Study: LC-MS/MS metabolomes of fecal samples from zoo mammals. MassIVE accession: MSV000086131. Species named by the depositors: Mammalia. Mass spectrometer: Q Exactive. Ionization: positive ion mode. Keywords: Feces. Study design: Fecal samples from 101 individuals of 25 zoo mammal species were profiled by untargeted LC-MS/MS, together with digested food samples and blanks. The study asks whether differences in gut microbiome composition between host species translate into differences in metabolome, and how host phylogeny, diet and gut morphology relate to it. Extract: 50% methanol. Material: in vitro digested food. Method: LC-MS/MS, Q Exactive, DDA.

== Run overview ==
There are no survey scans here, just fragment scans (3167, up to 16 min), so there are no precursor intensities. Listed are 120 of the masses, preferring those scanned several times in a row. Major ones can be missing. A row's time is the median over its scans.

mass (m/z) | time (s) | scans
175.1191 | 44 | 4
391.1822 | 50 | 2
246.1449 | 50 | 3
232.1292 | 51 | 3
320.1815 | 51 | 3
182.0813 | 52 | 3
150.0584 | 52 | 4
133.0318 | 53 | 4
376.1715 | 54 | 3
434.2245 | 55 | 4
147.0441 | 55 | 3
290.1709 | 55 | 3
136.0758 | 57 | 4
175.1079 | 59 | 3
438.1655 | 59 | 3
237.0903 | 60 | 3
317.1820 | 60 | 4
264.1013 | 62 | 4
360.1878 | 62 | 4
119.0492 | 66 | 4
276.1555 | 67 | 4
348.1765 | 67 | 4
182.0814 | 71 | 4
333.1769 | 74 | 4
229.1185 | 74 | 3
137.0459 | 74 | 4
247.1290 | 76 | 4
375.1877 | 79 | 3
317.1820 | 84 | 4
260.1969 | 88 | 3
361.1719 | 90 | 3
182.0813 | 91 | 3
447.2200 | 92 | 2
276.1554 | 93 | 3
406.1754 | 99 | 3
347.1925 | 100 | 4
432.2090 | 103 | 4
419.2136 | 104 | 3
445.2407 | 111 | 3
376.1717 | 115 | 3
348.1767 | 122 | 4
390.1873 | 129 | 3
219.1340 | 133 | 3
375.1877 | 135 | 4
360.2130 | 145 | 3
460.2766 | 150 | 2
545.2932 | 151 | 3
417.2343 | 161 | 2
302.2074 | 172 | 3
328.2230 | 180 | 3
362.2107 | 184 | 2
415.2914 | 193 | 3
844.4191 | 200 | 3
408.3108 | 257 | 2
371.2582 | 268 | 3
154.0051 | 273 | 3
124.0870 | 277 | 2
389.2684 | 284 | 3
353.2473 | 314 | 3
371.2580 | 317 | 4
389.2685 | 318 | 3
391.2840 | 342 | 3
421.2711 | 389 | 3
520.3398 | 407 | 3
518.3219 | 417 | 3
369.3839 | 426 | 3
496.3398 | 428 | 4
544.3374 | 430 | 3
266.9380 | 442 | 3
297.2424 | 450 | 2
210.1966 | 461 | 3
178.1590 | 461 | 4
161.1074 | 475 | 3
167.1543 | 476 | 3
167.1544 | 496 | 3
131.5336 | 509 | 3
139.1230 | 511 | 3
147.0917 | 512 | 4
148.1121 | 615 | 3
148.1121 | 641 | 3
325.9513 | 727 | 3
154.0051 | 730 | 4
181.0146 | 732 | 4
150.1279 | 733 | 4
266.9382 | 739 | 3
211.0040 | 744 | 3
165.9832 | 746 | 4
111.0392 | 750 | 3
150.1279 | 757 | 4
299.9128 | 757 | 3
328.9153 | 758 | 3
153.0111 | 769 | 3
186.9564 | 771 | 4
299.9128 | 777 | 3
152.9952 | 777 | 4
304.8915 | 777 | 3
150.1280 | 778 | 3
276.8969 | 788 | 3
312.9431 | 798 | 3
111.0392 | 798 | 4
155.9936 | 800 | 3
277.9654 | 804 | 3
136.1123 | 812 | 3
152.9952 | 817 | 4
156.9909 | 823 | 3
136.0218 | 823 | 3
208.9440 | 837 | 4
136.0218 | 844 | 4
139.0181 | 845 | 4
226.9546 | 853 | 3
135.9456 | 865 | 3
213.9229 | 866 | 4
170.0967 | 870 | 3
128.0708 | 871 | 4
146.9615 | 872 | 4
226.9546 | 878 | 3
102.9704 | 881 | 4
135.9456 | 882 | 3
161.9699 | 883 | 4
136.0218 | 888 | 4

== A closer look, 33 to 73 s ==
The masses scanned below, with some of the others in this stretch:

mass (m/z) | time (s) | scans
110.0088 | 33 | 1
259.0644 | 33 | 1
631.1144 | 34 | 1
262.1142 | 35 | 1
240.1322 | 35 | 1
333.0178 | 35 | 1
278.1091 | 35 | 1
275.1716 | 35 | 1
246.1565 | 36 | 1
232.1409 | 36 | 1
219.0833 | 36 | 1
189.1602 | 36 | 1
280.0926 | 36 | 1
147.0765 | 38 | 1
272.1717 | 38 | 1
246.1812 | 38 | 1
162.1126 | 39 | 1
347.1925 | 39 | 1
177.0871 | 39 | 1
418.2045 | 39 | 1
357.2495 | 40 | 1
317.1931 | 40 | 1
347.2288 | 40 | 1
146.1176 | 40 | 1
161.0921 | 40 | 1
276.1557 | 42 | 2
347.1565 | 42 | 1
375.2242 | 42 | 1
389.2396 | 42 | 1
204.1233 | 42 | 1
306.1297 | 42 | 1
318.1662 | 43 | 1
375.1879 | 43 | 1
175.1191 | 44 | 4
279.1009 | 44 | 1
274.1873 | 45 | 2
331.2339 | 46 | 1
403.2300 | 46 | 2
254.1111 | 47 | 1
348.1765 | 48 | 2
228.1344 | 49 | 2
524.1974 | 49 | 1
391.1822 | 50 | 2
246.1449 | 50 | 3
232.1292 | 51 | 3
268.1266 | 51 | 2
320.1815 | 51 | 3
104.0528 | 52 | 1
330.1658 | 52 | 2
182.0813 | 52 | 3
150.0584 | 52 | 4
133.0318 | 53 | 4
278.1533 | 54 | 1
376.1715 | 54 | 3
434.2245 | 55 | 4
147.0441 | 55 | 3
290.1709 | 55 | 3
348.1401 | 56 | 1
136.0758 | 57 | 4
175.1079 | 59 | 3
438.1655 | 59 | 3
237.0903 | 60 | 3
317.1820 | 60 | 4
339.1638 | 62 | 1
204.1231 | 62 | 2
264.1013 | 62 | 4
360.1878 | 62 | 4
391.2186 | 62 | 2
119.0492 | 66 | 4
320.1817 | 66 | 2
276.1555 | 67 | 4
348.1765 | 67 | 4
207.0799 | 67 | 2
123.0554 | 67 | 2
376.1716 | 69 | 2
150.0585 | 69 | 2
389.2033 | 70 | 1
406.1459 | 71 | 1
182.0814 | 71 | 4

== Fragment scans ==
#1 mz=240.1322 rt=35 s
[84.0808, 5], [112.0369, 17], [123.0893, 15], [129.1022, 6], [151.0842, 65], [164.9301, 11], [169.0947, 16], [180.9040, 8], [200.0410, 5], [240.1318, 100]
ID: Ion C9H19N3NaO3+, likely [M+Na]+ of C9H19N3O3; structure open. Likely class: Carboxylic acids and derivatives.
Candidates for C9H19N3O3 [M+Na]+, with the chance of each: Ala-Lys, CC(N)C(=O)NC(CCCCN)C(=O)O 0.25; lysyl-alanine, CC(NC(=O)C(N)CCCCN)C(=O)O 0.08; something else 0.67
Peak formulas, by exact mass: 84.0808: C5H10N+ loss of C4H9N2NaO3; 112.0369: C3H7NNaO2+ loss of C6H12N2O; 123.0893: C5H12N2Na+ loss of C4H7NO3; 129.1022: C6H13N2O+ loss of C3H6NNaO2; 151.0842: C6H12N2NaO+ loss of C3H7NO2; 169.0947: C6H14N2NaO2+ loss of C3H5NO; 240.1318: C9H19N3NaO3+ (precursor)

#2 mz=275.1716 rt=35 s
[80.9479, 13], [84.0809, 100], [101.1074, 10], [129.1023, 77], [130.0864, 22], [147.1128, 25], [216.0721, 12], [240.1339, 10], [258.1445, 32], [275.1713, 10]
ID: [M+H]+ of C11H22N4O4; a weak lead is Gln-Lys, NCCCCC(NC(=O)C(N)CCC(N)=O)C(=O)O or something close to it. Likely class: Carboxylic acids and derivatives.
Peak formulas, by exact mass: 84.0809: C5H10N+ loss of C6H13N3O4; 101.1074: C5H13N2+ loss of C6H10N2O4; 129.1023: C6H13N2O+ loss of C5H10N2O3; 130.0864: C6H12NO2+ loss of C5H11N3O2; 147.1128: C6H15N2O2+ loss of C5H8N2O2; 240.1339: C11H18N3O3+ loss of H2O + NH3; 258.1445: C11H20N3O4+ loss of NH3; 275.1713: C11H23N4O4+ (precursor)

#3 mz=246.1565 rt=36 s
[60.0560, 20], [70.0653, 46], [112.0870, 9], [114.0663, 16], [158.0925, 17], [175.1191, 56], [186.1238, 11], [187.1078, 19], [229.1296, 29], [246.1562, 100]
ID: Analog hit: 2-(2-amino-5-carbamimidamidopentanamido)-3-methylpentanoic acid | CCC(C)C(NC(=O)C(N)CCCN=C(N)N)C(=O)O | [M+H]+ | delta -42.0470 | -C3H6. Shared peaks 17, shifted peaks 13. Formula C9H19N5O3, [M+H]+.
Peak formulas, by exact mass: 70.0653: C4H8N+ loss of C5H12N4O3; 112.0870: C5H10N3+ loss of C4H10N2O3; 114.0663: C4H8N3O+ loss of C5H12N2O2; 158.0925: C6H12N3O2+ loss of C3H8N2O; 175.1191: C6H15N4O2+ loss of C3H5NO; 186.1238: C8H16N3O2+ loss of CH4N2O; 187.1078: C8H15N2O3+ loss of CH5N3; 229.1296: C9H17N4O3+ loss of NH3; 246.1562: C9H20N5O3+ (precursor)

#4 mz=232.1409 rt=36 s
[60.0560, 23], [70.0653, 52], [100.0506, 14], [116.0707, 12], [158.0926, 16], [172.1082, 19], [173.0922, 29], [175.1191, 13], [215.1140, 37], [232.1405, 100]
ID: The ion is C8H18N5O3+. Likely class: Carboxylic acids and derivatives.
Peak formulas, by exact mass: 70.0653: C4H8N+ loss of C4H10N4O3; 100.0506: C3H6N3O+ loss of C5H12N2O2; 116.0707: C5H10NO2+ loss of C3H8N4O; 158.0926: C6H12N3O2+ loss of C2H6N2O; 172.1082: C7H14N3O2+ loss of CH4N2O; 173.0922: C7H13N2O3+ loss of CH5N3; 175.1191: C6H15N4O2+ loss of C2H3NO; 215.1140: C8H15N4O3+ loss of NH3; 232.1405: C8H18N5O3+ (precursor)

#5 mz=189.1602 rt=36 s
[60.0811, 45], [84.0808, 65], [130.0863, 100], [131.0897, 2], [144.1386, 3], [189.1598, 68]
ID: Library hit: Nepsilon,nepsilon,nepsilon-trimethyllysine; C9H20N2O2; [M+H]+; C(N)(CCCC[N+](C)(C)C)C(=O)[O-]. Compound class: Organic acids and derivatives / Carboxylic acids and derivatives.
Peak formulas, by exact mass: 60.0811: C3H10N+ protonated trimethylamine; 84.0808: C5H10N+ loss of C4H11NO2; 130.0863: C6H12NO2+ loss of C3H9N; 144.1386: C8H18NO+ loss of CH3NO; 189.1598: C9H21N2O2+ (precursor)

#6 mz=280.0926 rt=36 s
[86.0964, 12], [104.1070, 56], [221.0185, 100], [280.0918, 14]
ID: C8H20NO6P, seen as [M+Na]+; assigned to Glycero-3-phosphocholine, C[N+](C)(C)CCOP(=O)([O-])OCC(O)CO. Likely class: Glycerophospholipids.
Candidates for C8H20NO6P [M+Na]+, with the chance of each: Glycero-3-phosphocholine, C[N+](C)(C)CCOP(=O)([O-])OCC(O)CO 0.98; something else 0.02
Peak formulas, by exact mass: 86.0964: C5H12N+ loss of C3H8NaO6P; 104.1070: C5H14NO+ choline; 221.0185: C5H11NaO6P+ (piece *CCOP(=O)([O-])OCC(O)CO); 280.0918: C8H20NNaO6P+ (precursor)

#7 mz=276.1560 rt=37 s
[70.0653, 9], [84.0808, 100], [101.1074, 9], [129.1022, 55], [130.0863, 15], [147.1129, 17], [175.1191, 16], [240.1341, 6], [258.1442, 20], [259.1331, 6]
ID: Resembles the [M+H]+ spectrum of Lysyl-serine (NCCCCC(N)C(=O)NC(CO)C(=O)O, m/z 234.1448); the precursor differs by +C2H2O. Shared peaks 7, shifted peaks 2. Ion C11H22N3O5+, neutral C11H21N3O5. Treat the relationship as a lead only.
Peak formulas, by exact mass: 84.0808: C5H10N+ loss of C6H12N2O5; 101.1074: C5H13N2+ loss of C6H9NO5; 129.1022: C6H13N2O+ loss of C5H9NO4; 130.0863: C6H12NO2+ loss of C5H10N2O3; 147.1129: C6H15N2O2+ loss of C5H7NO3; 258.1442: C11H20N3O4+ loss of H2O

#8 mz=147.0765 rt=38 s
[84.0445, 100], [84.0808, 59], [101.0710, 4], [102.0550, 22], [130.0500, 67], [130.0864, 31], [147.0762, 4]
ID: Glutamine, C5H10N2O3, [M+H]+, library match (level 2). SMILES N=C(O)CCC(N)C(=O)O. Class: Organic acids and derivatives / Carboxylic acids and derivatives.
Peak formulas, by exact mass: 84.0445: C4H6NO+ loss of CH5NO2; 101.0710: C4H9N2O+ loss of CH2O2; 102.0550: C4H8NO2+ loss of CH3NO; 130.0500: C5H8NO3+ loss of NH3; 147.0762: C5H11N2O3+ (precursor)

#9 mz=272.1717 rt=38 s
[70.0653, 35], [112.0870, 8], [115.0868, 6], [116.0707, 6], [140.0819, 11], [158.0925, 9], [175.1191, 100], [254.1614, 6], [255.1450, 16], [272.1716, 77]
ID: Formula C11H21N5O3, ion [M+H]+. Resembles Prolylarginine (N=C(N)NCCCC(NC(=O)C1CCCN1)C(=O)O) but not peak for peak; possibly an isomer.
Peak formulas, by exact mass: 70.0653: C4H8N+; 112.0870: C5H10N3+ loss of C6H12N2O3; 115.0868: C5H11N2O+ loss of C6H11N3O2; 116.0707: C5H10NO2+ loss of C6H12N4O; 140.0819: C6H10N3O+ loss of C5H12N2O2; 158.0925: C6H12N3O2+ loss of C5H10N2O; 175.1191: C6H15N4O2+ loss of C5H7NO; 254.1614: C11H20N5O2+ loss of H2O; 255.1450: C11H19N4O3+ loss of NH3; 272.1716: C11H22N5O3+ (precursor)

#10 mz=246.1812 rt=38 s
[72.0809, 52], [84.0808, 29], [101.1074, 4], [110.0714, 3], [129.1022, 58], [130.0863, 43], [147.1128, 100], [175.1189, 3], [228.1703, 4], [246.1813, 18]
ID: The ion is C11H24N3O3+.
Peak formulas, by exact mass: 72.0809: C4H10N+ loss of C7H14N2O3; 84.0808: C5H10N+ loss of C6H14N2O3; 129.1022: C6H13N2O+ loss of C5H11NO2; 130.0863: C6H12NO2+ loss of C5H12N2O; 147.1128: C6H15N2O2+ loss of C5H9NO; 228.1703: C11H22N3O2+ loss of H2O; 246.1813: C11H24N3O3+ (precursor)

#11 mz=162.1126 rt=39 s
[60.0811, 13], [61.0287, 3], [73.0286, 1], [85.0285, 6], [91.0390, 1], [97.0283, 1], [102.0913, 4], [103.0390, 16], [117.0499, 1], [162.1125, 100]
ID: The ion is C7H16NO3+. Possibly formed in the source.
Peak formulas, by exact mass: 60.0811: C3H10N+ loss of C4H6O3; 61.0287: C2H5O2+ loss of C5H11NO; 73.0286: C3H5O2+ loss of C4H11NO; 85.0285: C4H5O2+; 91.0390: C3H7O3+ loss of C4H9N; 102.0913: C5H12NO+ loss of C2H4O2; 103.0390: C4H7O3+ loss of C3H9N; 162.1125: C7H16NO3+ (precursor)

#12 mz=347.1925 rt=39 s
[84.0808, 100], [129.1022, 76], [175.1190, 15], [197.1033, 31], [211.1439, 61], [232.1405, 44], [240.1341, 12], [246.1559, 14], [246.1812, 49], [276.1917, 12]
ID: Ion C14H27N4O6+, likely [M+H]+ of C14H26N4O6; structure open.
Peak formulas, by exact mass: 84.0808: C5H10N+; 129.1022: C6H13N2O+; 175.1190: C6H15N4O2+ loss of C8H12O4; 197.1033: C8H13N4O2+ loss of C6H14O4; 211.1439: C11H19N2O2+ loss of C3H8N2O4; 240.1341: C11H18N3O3+ loss of C3H9NO3; 246.1812: C11H24N3O3+ loss of C3H3NO3; 276.1917: C12H26N3O4+ loss of C2HNO2

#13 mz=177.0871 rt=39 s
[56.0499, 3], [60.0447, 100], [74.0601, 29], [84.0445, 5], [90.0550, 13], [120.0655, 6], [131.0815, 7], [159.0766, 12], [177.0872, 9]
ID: The ion is C6H13N2O4+. Likely class: Carboxylic acids and derivatives.
Peak formulas, by exact mass: 60.0447: C2H6NO+ loss of C4H7NO3; 74.0601: C3H8NO+ loss of C3H5NO3; 84.0445: C4H6NO+ loss of C2H7NO3; 90.0550: C3H8NO2+ loss of C3H5NO2; 120.0655: C4H10NO3+ loss of C2H3NO; 131.0815: C5H11N2O2+ loss of CH2O2; 159.0766: C6H11N2O3+ loss of H2O; 177.0872: C6H13N2O4+ (precursor)

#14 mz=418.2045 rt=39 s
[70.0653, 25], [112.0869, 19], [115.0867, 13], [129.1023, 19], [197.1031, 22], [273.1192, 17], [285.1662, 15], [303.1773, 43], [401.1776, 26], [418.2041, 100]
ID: Ion C15H28N7O7+, likely [M+H]+ of C15H27N7O7; structure open. Likely class: Polypeptides.
Candidates for C15H27N7O7 [M+H]+, with the chance of each: CC(N)C(=O)NCC(=O)NC(CCCNC(=N)N)C(=O)NC(CC(=O)O)C(=O)O (in silico) 0.12; something else 0.88
Peak formulas, by exact mass: 70.0653: C4H8N+; 112.0869: C5H10N3+; 115.0867: C5H11N2O+; 129.1023: C6H13N2O+; 197.1031: C8H13N4O2+; 273.1192: C10H17N4O5+ loss of C5H11N3O2; 303.1773: C11H23N6O4+ loss of C4H5NO3; 401.1776: C15H25N6O7+ loss of NH3; 418.2041: C15H28N7O7+ (precursor)

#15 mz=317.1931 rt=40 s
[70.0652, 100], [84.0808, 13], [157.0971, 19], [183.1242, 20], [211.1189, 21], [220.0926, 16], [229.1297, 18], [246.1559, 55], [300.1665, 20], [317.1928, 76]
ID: Ion C12H25N6O4+, likely [M+H]+ of C12H24N6O4; structure open.
Peak formulas, by exact mass: 70.0652: C4H8N+; 84.0808: C5H10N+; 157.0971: C7H13N2O2+ loss of C5H12N4O2; 183.1242: C8H15N4O+ loss of C4H10N2O3; 211.1189: C9H15N4O2+ loss of C3H10N2O2; 229.1297: C9H17N4O3+ loss of C3H8N2O; 246.1559: C9H20N5O3+ loss of C3H5NO; 300.1665: C12H22N5O4+ loss of NH3; 317.1928: C12H25N6O4+ (precursor)

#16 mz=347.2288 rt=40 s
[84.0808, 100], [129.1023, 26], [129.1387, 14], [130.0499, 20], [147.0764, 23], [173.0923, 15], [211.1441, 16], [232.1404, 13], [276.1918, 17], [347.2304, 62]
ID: Ion C15H31N4O5+, likely [M+H]+ of C15H30N4O5; structure open.
Peak formulas, by exact mass: 84.0808: C5H10N+; 129.1023: C6H13N2O+; 129.1387: C7H17N2+; 130.0499: C5H8NO3+; 147.0764: C5H11N2O3+; 173.0923: C7H13N2O3+ loss of C8H18N2O2; 211.1441: C11H19N2O2+ loss of C4H12N2O3; 276.1918: C12H26N3O4+ loss of C3H5NO; 347.2304: C15H31N4O5+ (precursor)

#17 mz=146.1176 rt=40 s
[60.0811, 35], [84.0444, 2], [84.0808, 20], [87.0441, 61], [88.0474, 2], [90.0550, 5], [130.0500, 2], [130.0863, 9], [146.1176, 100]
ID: The ion is C7H16NO2+.
Peak formulas, by exact mass: 60.0811: C3H10N+ loss of C4H6O2; 84.0808: C5H10N+ loss of C2H6O2; 87.0441: C4H7O2+ loss of C3H9N; 90.0550: C3H8NO2+ loss of C4H8; 130.0863: C6H12NO2+ loss of CH4; 146.1176: C7H16NO2+ (precursor)

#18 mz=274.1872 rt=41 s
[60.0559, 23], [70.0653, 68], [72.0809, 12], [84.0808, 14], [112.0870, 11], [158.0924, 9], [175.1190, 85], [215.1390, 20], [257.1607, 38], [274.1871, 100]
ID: The ion is C11H24N5O3+.
Peak formulas, by exact mass: 70.0653: C4H8N+; 72.0809: C4H10N+; 84.0808: C5H10N+ loss of C6H14N4O3; 112.0870: C5H10N3+ loss of C6H14N2O3; 158.0924: C6H12N3O2+ loss of C5H12N2O; 175.1190: C6H15N4O2+ loss of C5H9NO; 215.1390: C10H19N2O3+ loss of CH5N3; 257.1607: C11H21N4O3+ loss of NH3; 274.1871: C11H24N5O3+ (precursor)

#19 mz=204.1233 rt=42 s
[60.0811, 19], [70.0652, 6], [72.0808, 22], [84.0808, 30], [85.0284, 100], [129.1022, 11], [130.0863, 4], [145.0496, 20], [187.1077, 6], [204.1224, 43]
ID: The ion is C9H18NO4+.
Peak formulas, by exact mass: 60.0811: C3H10N+ loss of C6H8O4; 70.0652: C4H8N+ loss of C5H10O4; 72.0808: C4H10N+ loss of C5H8O4; 84.0808: C5H10N+ loss of C4H8O4; 85.0284: C4H5O2+ loss of C5H13NO2; 130.0863: C6H12NO2+ loss of C3H6O2; 145.0496: C6H9O4+ loss of C3H9N; 204.1224: C9H18NO4+ (precursor)

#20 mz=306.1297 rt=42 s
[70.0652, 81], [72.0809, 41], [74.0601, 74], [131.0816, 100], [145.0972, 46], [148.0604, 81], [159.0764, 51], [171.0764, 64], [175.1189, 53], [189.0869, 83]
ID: Best ion formula, uncertain: C11H20N3O7+.
Candidates for C11H19N3O7 [M+H]+, with the chance of each: Thr-Gly-Glu, CC(O)C(N)C(=O)NCC(=O)NC(CCC(=O)O)C(=O)O 0.15; Ser-Glu-Ala, CC(NC(=O)C(CCC(=O)O)NC(=O)C(N)CO)C(=O)O 0.10; Thr-Asp-Ala, CC(NC(=O)C(CC(=O)O)NC(=O)C(N)C(C)O)C(=O)O 0.10; Ala-Ser-Glu, CC(N)C(=O)NC(CO)C(=O)NC(CCC(=O)O)C(=O)O 0.06; Ser-Ala-Glu, CC(NC(=O)C(N)CO)C(=O)NC(CCC(=O)O)C(=O)O 0.04; something else 0.55
Peak formulas, by exact mass: 70.0652: C4H8N+; 72.0809: C4H10N+; 74.0601: C3H8NO+; 131.0816: C5H11N2O2+ loss of C6H9NO5; 145.0972: C6H13N2O2+ loss of C5H7NO5; 148.0604: C5H10NO4+ loss of C6H10N2O3; 159.0764: C6H11N2O3+ loss of C5H9NO4; 171.0764: C7H11N2O3+ loss of C4H9NO4; 189.0869: C7H13N2O4+ loss of C4H7NO3

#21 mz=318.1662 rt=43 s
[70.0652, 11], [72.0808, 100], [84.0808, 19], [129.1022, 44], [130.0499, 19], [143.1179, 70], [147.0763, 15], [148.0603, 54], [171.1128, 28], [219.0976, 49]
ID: Ion C13H24N3O6+, likely [M+H]+ of C13H23N3O6; structure open.
Candidates for C13H23N3O6 [M+H]+, with the chance of each: Val-Ala-Glu, CC(NC(=O)C(N)C(C)C)C(=O)NC(CCC(=O)O)C(=O)O 0.11; something else 0.89
Peak formulas, by exact mass: 70.0652: C4H8N+; 72.0808: C4H10N+; 84.0808: C5H10N+; 129.1022: C6H13N2O+ loss of C7H11NO5; 130.0499: C5H8NO3+ loss of C8H16N2O3; 143.1179: C7H15N2O+ loss of C6H9NO5; 147.0763: C5H11N2O3+ loss of C8H13NO3; 148.0603: C5H10NO4+ loss of C8H14N2O2; 171.1128: C8H15N2O2+ loss of C5H9NO4; 219.0976: C8H15N2O5+ loss of C5H9NO

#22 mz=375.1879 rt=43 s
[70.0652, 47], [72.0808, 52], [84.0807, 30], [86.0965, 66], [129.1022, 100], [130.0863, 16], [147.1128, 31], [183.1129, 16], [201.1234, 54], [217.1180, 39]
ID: Ion C15H27N4O7+, likely [M+H]+ of C15H26N4O7; structure open. Likely class: Polypeptides.
Peak formulas, by exact mass: 70.0652: C4H8N+; 72.0808: C4H10N+; 84.0807: C5H10N+; 86.0965: C5H12N+; 129.1022: C6H13N2O+; 130.0863: C6H12NO2+; 147.1128: C6H15N2O2+; 183.1129: C9H15N2O2+ loss of C6H12N2O5; 201.1234: C9H17N2O3+ loss of C6H10N2O4; 217.1180: C9H17N2O4+ loss of C6H10N2O3

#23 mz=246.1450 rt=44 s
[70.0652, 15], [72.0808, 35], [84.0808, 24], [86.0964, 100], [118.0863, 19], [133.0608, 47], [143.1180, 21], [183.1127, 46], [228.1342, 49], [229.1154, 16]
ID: Ion C10H20N3O4+, likely [M+H]+ of C10H19N3O4; structure open. Likely class: Carboxylic acids and derivatives.
Peak formulas, by exact mass: 70.0652: C4H8N+ loss of C6H12N2O4; 72.0808: C4H10N+ loss of C6H10N2O4; 84.0808: C5H10N+ loss of C5H10N2O4; 86.0964: C5H12N+ loss of C5H8N2O4; 118.0863: C5H12NO2+ loss of C5H8N2O2; 133.0608: C4H9N2O3+ loss of C6H11NO; 143.1180: C7H15N2O+ loss of C3H5NO3; 183.1127: C9H15N2O2+ loss of CH5NO2; 228.1342: C10H18N3O3+ loss of H2O

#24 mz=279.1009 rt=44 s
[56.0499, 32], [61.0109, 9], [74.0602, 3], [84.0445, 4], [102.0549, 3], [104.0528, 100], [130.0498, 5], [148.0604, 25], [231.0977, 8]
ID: Ion C10H19N2O5S+, likely [M+H]+ of C10H18N2O5S; structure open. Likely class: Carboxylic acids and derivatives.
Candidates for C10H18N2O5S [M+H]+, with the chance of each: Met-Glu, CSCCC(N)C(=O)NC(CCC(=O)O)C(=O)O 0.59; something else 0.41
Peak formulas, by exact mass: 56.0499: C3H6N+; 61.0109: C2H5S+; 84.0445: C4H6NO+ loss of C6H13NO4S; 104.0528: C4H10NS+ loss of C6H9NO5; 130.0498: C5H8NO3+ loss of C5H11NO2S; 148.0604: C5H10NO4+ loss of C5H9NOS; 231.0977: C9H15N2O5+ loss of CH4S

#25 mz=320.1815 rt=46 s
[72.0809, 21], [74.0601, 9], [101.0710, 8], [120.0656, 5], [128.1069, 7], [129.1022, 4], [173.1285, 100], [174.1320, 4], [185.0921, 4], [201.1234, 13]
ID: Ion C13H26N3O6+, likely [M+H]+ of C13H25N3O6; structure open. Likely class: Polypeptides.
Candidates for C13H25N3O6 [M+H]+, with the chance of each: Thr-Val-Thr, CC(C)C(NC(=O)C(N)C(C)O)C(=O)NC(C(=O)O)C(C)O 0.46; something else 0.54
Peak formulas, by exact mass: 72.0809: C4H10N+; 74.0601: C3H8NO+; 101.0710: C4H9N2O+; 120.0656: C4H10NO3+; 128.1069: C7H14NO+ loss of C6H12N2O5; 173.1285: C8H17N2O2+ loss of C5H9NO4; 185.0921: C8H13N2O3+ loss of C5H13NO3; 201.1234: C9H17N2O3+ loss of C4H9NO3

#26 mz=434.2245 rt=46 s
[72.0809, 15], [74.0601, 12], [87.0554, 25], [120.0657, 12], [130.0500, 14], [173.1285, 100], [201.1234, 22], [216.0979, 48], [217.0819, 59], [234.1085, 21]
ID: Ion C17H32N5O8+, likely [M+H]+ of C17H31N5O8; structure open.
Candidates for C17H31N5O8 [M+H]+, with the chance of each: CC(C)C(NC(=O)C(N)C(C)O)C(=O)NC(CC(N)=O)C(=O)NC(C(=O)O)C(C)O (in silico) 0.17; something else 0.83
Peak formulas, by exact mass: 72.0809: C4H10N+; 74.0601: C3H8NO+; 87.0554: C3H7N2O+; 120.0657: C4H10NO3+; 130.0500: C5H8NO3+; 173.1285: C8H17N2O2+; 201.1234: C9H17N2O3+; 216.0979: C8H14N3O4+; 217.0819: C8H13N2O5+; 234.1085: C8H16N3O5+

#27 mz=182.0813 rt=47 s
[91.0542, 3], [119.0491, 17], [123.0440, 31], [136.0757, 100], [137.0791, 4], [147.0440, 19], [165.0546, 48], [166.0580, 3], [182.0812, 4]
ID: Level 2: Tyrosine | C9H11NO3 | [M+H]+ | NC(Cc1ccc(O)cc1)C(=O)O. (Carboxylic acids and derivatives).
Peak formulas, by exact mass: 91.0542: C7H7+ loss of C2H5NO3; 119.0491: C8H7O+ loss of CH5NO2; 123.0440: C7H7O2+ loss of C2H5NO; 136.0757: C8H10NO+ loss of CH2O2; 147.0440: C9H7O2+ loss of H2O + NH3; 165.0546: C9H9O3+ loss of NH3; 182.0812: C9H12NO3+ (precursor)

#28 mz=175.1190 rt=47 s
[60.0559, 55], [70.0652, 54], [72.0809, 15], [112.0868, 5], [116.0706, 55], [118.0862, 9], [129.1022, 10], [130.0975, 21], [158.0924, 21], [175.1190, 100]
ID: C6H14N4O2, seen as [M+H]+. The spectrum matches Arginine, N=C(N)NCCCC(N)C(=O)O (MSI level 2).
Peak formulas, by exact mass: 70.0652: C4H8N+ loss of C2H7N3O2; 72.0809: C4H10N+ loss of C2H5N3O2; 112.0868: C5H10N3+ loss of CH5NO2; 116.0706: C5H10NO2+ (piece *CCCC(N)C(=O)O); 130.0975: C5H12N3O+ loss of CH3NO; 158.0924: C6H12N3O2+ loss of NH3; 175.1190: C6H15N4O2+ (precursor)

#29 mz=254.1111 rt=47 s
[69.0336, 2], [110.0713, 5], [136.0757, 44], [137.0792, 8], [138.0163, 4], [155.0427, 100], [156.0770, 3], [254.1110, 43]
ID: Ion C9H17N3NaO4+, likely [M+Na]+ of C9H17N3O4; structure open.
Candidates for C9H17N3O4 [M+Na]+, with the chance of each: H-Val-Asn-OH, CC(C)C(N)C(=O)NC(CC(N)=O)C(=O)O 0.18; something else 0.82
Peak formulas, by exact mass: 110.0713: C5H8N3+ loss of C4H9NaO4; 136.0757: C8H10NO+; 155.0427: C4H8N2NaO3+ loss of C5H9NO; 254.1110: C9H17N3NaO4+ (precursor)

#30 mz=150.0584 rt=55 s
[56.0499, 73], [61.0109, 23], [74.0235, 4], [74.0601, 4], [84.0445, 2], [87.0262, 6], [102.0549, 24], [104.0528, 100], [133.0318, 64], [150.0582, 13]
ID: Methionine, C5H11NO2S, [M+H]+, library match (level 2). SMILES CSCCC(N)C(=O)O. Belongs to Organic acids and derivatives > Carboxylic acids and derivatives.
Peak formulas, by exact mass: 56.0499: C3H6N+ loss of C2H6O2S; 61.0109: C2H5S+ loss of C3H7NO2; 74.0235: C2H4NO2+ loss of C3H8S; 74.0601: C3H8NO+ loss of C2H4OS; 84.0445: C4H6NO+; 87.0262: C4H7S+ loss of CH5NO2; 102.0549: C4H8NO2+ loss of CH4S; 104.0528: C4H10NS+ loss of CH2O2; 133.0318: C5H9O2S+ loss of NH3; 150.0582: C5H12NO2S+ (precursor)

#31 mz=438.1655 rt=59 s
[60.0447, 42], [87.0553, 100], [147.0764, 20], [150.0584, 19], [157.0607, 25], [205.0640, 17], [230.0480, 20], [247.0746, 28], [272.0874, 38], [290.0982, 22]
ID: Ion C15H28N5O8S+, likely [M+H]+ of C15H27N5O8S; structure open.
Candidates for C15H27N5O8S [M+H]+, with the chance of each: CSCCC(NC(=O)C(CC(N)=O)NC(=O)C(CO)NC(=O)C(N)CO)C(=O)O (in silico) 0.20; something else 0.80
Peak formulas, by exact mass: 60.0447: C2H6NO+; 87.0553: C3H7N2O+; 147.0764: C5H11N2O3+; 150.0584: C5H12NO2S+; 157.0607: C6H9N2O3+; 230.0480: C9H12NO4S+; 247.0746: C9H15N2O4S+ loss of C6H13N3O4; 272.0874: C10H14N3O6+ loss of C5H14N2O2S; 290.0982: C10H16N3O7+ loss of C5H12N2OS

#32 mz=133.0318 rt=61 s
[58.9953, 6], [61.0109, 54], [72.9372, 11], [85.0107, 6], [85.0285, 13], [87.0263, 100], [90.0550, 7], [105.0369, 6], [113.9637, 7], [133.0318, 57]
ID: Elutes with scan 30, and the two masses fit one molecule, C5H11NO2S, as [M+H]+ there and [M+H-NH3]+ here. So this ion is probably C5H9O2S+.
Candidates for C5H8O2S [M+H]+, with the chance of each: 3-methylsulfanyloxolan-2-one, CSC1CCOC1=O 0.42; something else 0.58
Peak formulas, by exact mass: 58.9953: C2H3S+ loss of C3H6O2; 61.0109: C2H5S+ loss of C3H4O2; 85.0107: C4H5S+ loss of CH4O2; 85.0285: C4H5O2+ loss of CH4S; 87.0263: C4H7S+ loss of CH2O2; 105.0369: C4H9OS+ loss of CO; 133.0318: C5H9O2S+ (precursor)

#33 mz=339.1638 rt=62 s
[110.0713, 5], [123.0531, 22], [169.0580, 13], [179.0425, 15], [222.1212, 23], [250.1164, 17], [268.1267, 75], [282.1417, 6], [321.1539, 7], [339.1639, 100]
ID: Ion C13H24N4NaO5+, likely [M+Na]+ of C13H24N4O5; structure open.
Peak formulas, by exact mass: 110.0713: C5H8N3+; 123.0531: C4H8N2NaO+; 169.0580: C5H10N2NaO3+ loss of C8H14N2O2; 179.0425: C6H8N2NaO3+ loss of C7H16N2O2; 222.1212: C9H17N3NaO2+ loss of C4H7NO3; 250.1164: C10H17N3NaO3+ loss of C3H7NO2; 268.1267: C10H19N3NaO4+ loss of C3H5NO; 282.1417: C11H21N3NaO4+ loss of C2H3NO; 321.1539: C13H22N4NaO4+ loss of H2O; 339.1639: C13H24N4NaO5+ (precursor)

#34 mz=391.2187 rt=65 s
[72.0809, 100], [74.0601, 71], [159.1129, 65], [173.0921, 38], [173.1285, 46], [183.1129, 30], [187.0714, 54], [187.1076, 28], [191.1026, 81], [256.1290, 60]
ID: Ion C16H31N4O7+, likely [M+H]+ of C16H30N4O7; structure open. Likely class: Polypeptides.
Candidates for C16H30N4O7 [M+H]+, with the chance of each: CC(NC(=O)C(NC(=O)C(NC(=O)C(N)C(C)C)C(C)O)C(C)O)C(=O)O (in silico) 0.12; something else 0.88
Peak formulas, by exact mass: 72.0809: C4H10N+; 74.0601: C3H8NO+; 159.1129: C7H15N2O2+; 173.0921: C7H13N2O3+; 173.1285: C8H17N2O2+; 183.1129: C9H15N2O2+; 187.0714: C7H11N2O4+; 187.1076: C8H15N2O3+; 191.1026: C7H15N2O4+; 256.1290: C11H18N3O4+ loss of C5H13NO3

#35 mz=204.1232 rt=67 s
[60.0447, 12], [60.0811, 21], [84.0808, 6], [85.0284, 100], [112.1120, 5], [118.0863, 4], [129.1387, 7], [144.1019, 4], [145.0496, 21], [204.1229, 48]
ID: The ion is C9H18NO4+.
Peak formulas, by exact mass: 60.0447: C2H6NO+ loss of C7H12O3; 60.0811: C3H10N+ loss of C6H8O4; 84.0808: C5H10N+ loss of C4H8O4; 85.0284: C4H5O2+ loss of C5H13NO2; 112.1120: C7H14N+ loss of C2H4O4; 118.0863: C5H12NO2+ loss of C4H6O2; 145.0496: C6H9O4+ loss of C3H9N; 204.1229: C9H18NO4+ (precursor)

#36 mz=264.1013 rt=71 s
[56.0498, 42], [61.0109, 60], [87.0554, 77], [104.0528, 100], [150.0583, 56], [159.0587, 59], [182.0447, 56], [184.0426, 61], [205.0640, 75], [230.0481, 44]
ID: Ion C9H18N3O4S+, likely [M+H]+ of C9H17N3O4S; structure open.
Candidates for C9H17N3O4S [M+H]+, with the chance of each: Asn-Met, CSCCC(NC(=O)C(N)CC(N)=O)C(=O)O 0.47; something else 0.53
Peak formulas, by exact mass: 56.0498: C3H6N+; 61.0109: C2H5S+; 87.0554: C3H7N2O+ loss of C6H11NO3S; 104.0528: C4H10NS+ loss of C5H8N2O4; 150.0583: C5H12NO2S+ loss of C4H6N2O2; 159.0587: C6H11N2OS+ loss of C3H7NO3; 184.0426: C8H10NO2S+; 205.0640: C7H13N2O3S+ loss of C2H5NO

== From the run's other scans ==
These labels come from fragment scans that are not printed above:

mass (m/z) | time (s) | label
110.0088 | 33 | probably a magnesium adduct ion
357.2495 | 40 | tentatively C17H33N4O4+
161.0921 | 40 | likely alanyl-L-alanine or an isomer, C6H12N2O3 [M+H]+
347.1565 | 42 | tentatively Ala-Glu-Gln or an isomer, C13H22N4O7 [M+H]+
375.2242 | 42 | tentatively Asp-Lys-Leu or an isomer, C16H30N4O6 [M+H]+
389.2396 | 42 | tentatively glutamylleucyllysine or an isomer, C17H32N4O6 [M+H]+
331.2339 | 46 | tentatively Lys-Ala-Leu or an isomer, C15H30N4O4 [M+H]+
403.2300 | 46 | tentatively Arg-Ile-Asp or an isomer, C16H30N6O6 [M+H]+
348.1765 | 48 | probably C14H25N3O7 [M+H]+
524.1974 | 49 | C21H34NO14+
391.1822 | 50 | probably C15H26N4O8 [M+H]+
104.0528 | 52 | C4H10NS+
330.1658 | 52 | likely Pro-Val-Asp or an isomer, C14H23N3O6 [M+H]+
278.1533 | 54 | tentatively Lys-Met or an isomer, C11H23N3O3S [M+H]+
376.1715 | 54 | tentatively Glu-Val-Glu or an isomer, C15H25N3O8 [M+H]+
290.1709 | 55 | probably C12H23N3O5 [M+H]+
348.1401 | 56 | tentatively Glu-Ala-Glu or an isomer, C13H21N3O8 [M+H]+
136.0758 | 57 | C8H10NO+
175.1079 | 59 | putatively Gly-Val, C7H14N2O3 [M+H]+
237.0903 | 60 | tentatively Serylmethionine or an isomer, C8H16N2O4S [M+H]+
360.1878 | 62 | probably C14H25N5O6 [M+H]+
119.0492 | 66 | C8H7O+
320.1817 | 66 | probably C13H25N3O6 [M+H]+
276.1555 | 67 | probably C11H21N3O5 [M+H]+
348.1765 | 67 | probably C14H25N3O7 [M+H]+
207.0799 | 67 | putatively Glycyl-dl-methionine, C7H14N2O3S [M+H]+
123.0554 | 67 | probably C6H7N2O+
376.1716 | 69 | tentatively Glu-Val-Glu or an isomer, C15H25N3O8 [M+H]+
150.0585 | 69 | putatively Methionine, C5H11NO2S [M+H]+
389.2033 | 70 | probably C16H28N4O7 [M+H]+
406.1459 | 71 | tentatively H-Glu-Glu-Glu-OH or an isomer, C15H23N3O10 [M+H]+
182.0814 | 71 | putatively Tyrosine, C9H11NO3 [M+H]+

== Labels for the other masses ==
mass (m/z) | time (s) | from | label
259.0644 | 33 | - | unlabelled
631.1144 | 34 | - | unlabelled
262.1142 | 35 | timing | probably [M+2Na-H]+ of the molecule that gives 240.1322 (C9H19N3O3)
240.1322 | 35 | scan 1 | probably C9H19N3O3 [M+Na]+
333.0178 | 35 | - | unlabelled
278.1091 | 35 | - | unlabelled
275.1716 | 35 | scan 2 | tentatively Gln-Lys or an isomer, C11H22N4O4 [M+H]+
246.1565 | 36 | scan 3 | probably C9H19N5O3 [M+H]+
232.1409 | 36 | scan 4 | C8H18N5O3+
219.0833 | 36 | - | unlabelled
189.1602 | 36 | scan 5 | putatively Nepsilon,nepsilon,nepsilon-trimethyllysine, C9H20N2O2 [M+H]+
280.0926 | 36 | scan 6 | Glycero-3-phosphocholine, C8H20NO6P [M+Na]+
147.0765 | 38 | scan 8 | putatively Glutamine, C5H10N2O3 [M+H]+
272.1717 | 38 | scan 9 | tentatively Prolylarginine or an isomer, C11H21N5O3 [M+H]+
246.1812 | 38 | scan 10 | C11H24N3O3+
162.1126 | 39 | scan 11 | C7H16NO3+
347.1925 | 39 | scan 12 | probably C14H26N4O6 [M+H]+
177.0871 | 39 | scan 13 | C6H13N2O4+
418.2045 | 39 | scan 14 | probably C15H27N7O7 [M+H]+
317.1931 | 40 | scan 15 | probably C12H24N6O4 [M+H]+
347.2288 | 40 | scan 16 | probably C15H30N4O5 [M+H]+
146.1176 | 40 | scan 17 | C7H16NO2+
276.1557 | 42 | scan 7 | probably C11H21N3O5 [M+H]+
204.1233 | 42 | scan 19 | C9H18NO4+
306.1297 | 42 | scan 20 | tentatively C11H20N3O7+
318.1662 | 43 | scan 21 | probably C13H23N3O6 [M+H]+
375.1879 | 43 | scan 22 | probably C15H26N4O7 [M+H]+
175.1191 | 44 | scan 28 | putatively Arginine, C6H14N4O2 [M+H]+
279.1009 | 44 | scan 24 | probably C10H18N2O5S [M+H]+
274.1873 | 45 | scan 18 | C11H24N5O3+
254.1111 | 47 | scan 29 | probably C9H17N3O4 [M+Na]+
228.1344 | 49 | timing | probably [M+H-H2O]+ of the molecule that gives 246.1449 (C10H19N3O4)
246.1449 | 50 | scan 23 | probably C10H19N3O4 [M+H]+
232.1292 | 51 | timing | probably [M+H]+ of the molecule that gives 254.1111 (C9H17N3O4)
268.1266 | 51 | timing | probably [M+Na]+ of the molecule that gives 246.1449 (C10H19N3O4)
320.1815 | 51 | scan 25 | probably C13H25N3O6 [M+H]+
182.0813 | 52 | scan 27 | putatively Tyrosine, C9H11NO3 [M+H]+
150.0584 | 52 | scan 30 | putatively Methionine, C5H11NO2S [M+H]+
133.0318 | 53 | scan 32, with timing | probably [M+H-NH3]+ of the molecule that gives 150.0584 (putatively Methionine)
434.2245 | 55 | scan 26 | probably C17H31N5O8 [M+H]+
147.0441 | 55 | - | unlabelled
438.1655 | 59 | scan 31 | probably C15H27N5O8S [M+H]+
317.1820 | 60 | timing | probably [M+H]+ of the molecule that gives 339.1638 (C13H24N4O5)
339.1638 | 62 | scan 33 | probably C13H24N4O5 [M+Na]+
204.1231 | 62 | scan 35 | C9H18NO4+
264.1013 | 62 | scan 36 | probably C9H17N3O4S [M+H]+
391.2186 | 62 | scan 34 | probably C16H30N4O7 [M+H]+

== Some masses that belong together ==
- At 35 s, 2 masses probably come from one molecule, C9H19N3O3: 240.1322 [M+Na]+ and 262.1142 [M+2Na-H]+.
- At 47 s, 2 masses probably come from one molecule, C9H17N3O4: 254.1111 [M+Na]+ and 232.1292 [M+H]+.
- At 50 s, 3 masses probably come from one molecule, C10H19N3O4: 246.1449 [M+H]+, 268.1266 [M+Na]+ and 228.1344 [M+H-H2O]+.
- At 52 s, 2 masses probably come from one molecule, putatively Methionine (C5H11NO2S): 150.0584 [M+H]+ and 133.0318 [M+H-NH3]+.
- At 62 s, 2 masses probably come from one molecule, C13H24N4O5: 339.1638 [M+Na]+ and 317.1820 [M+H]+.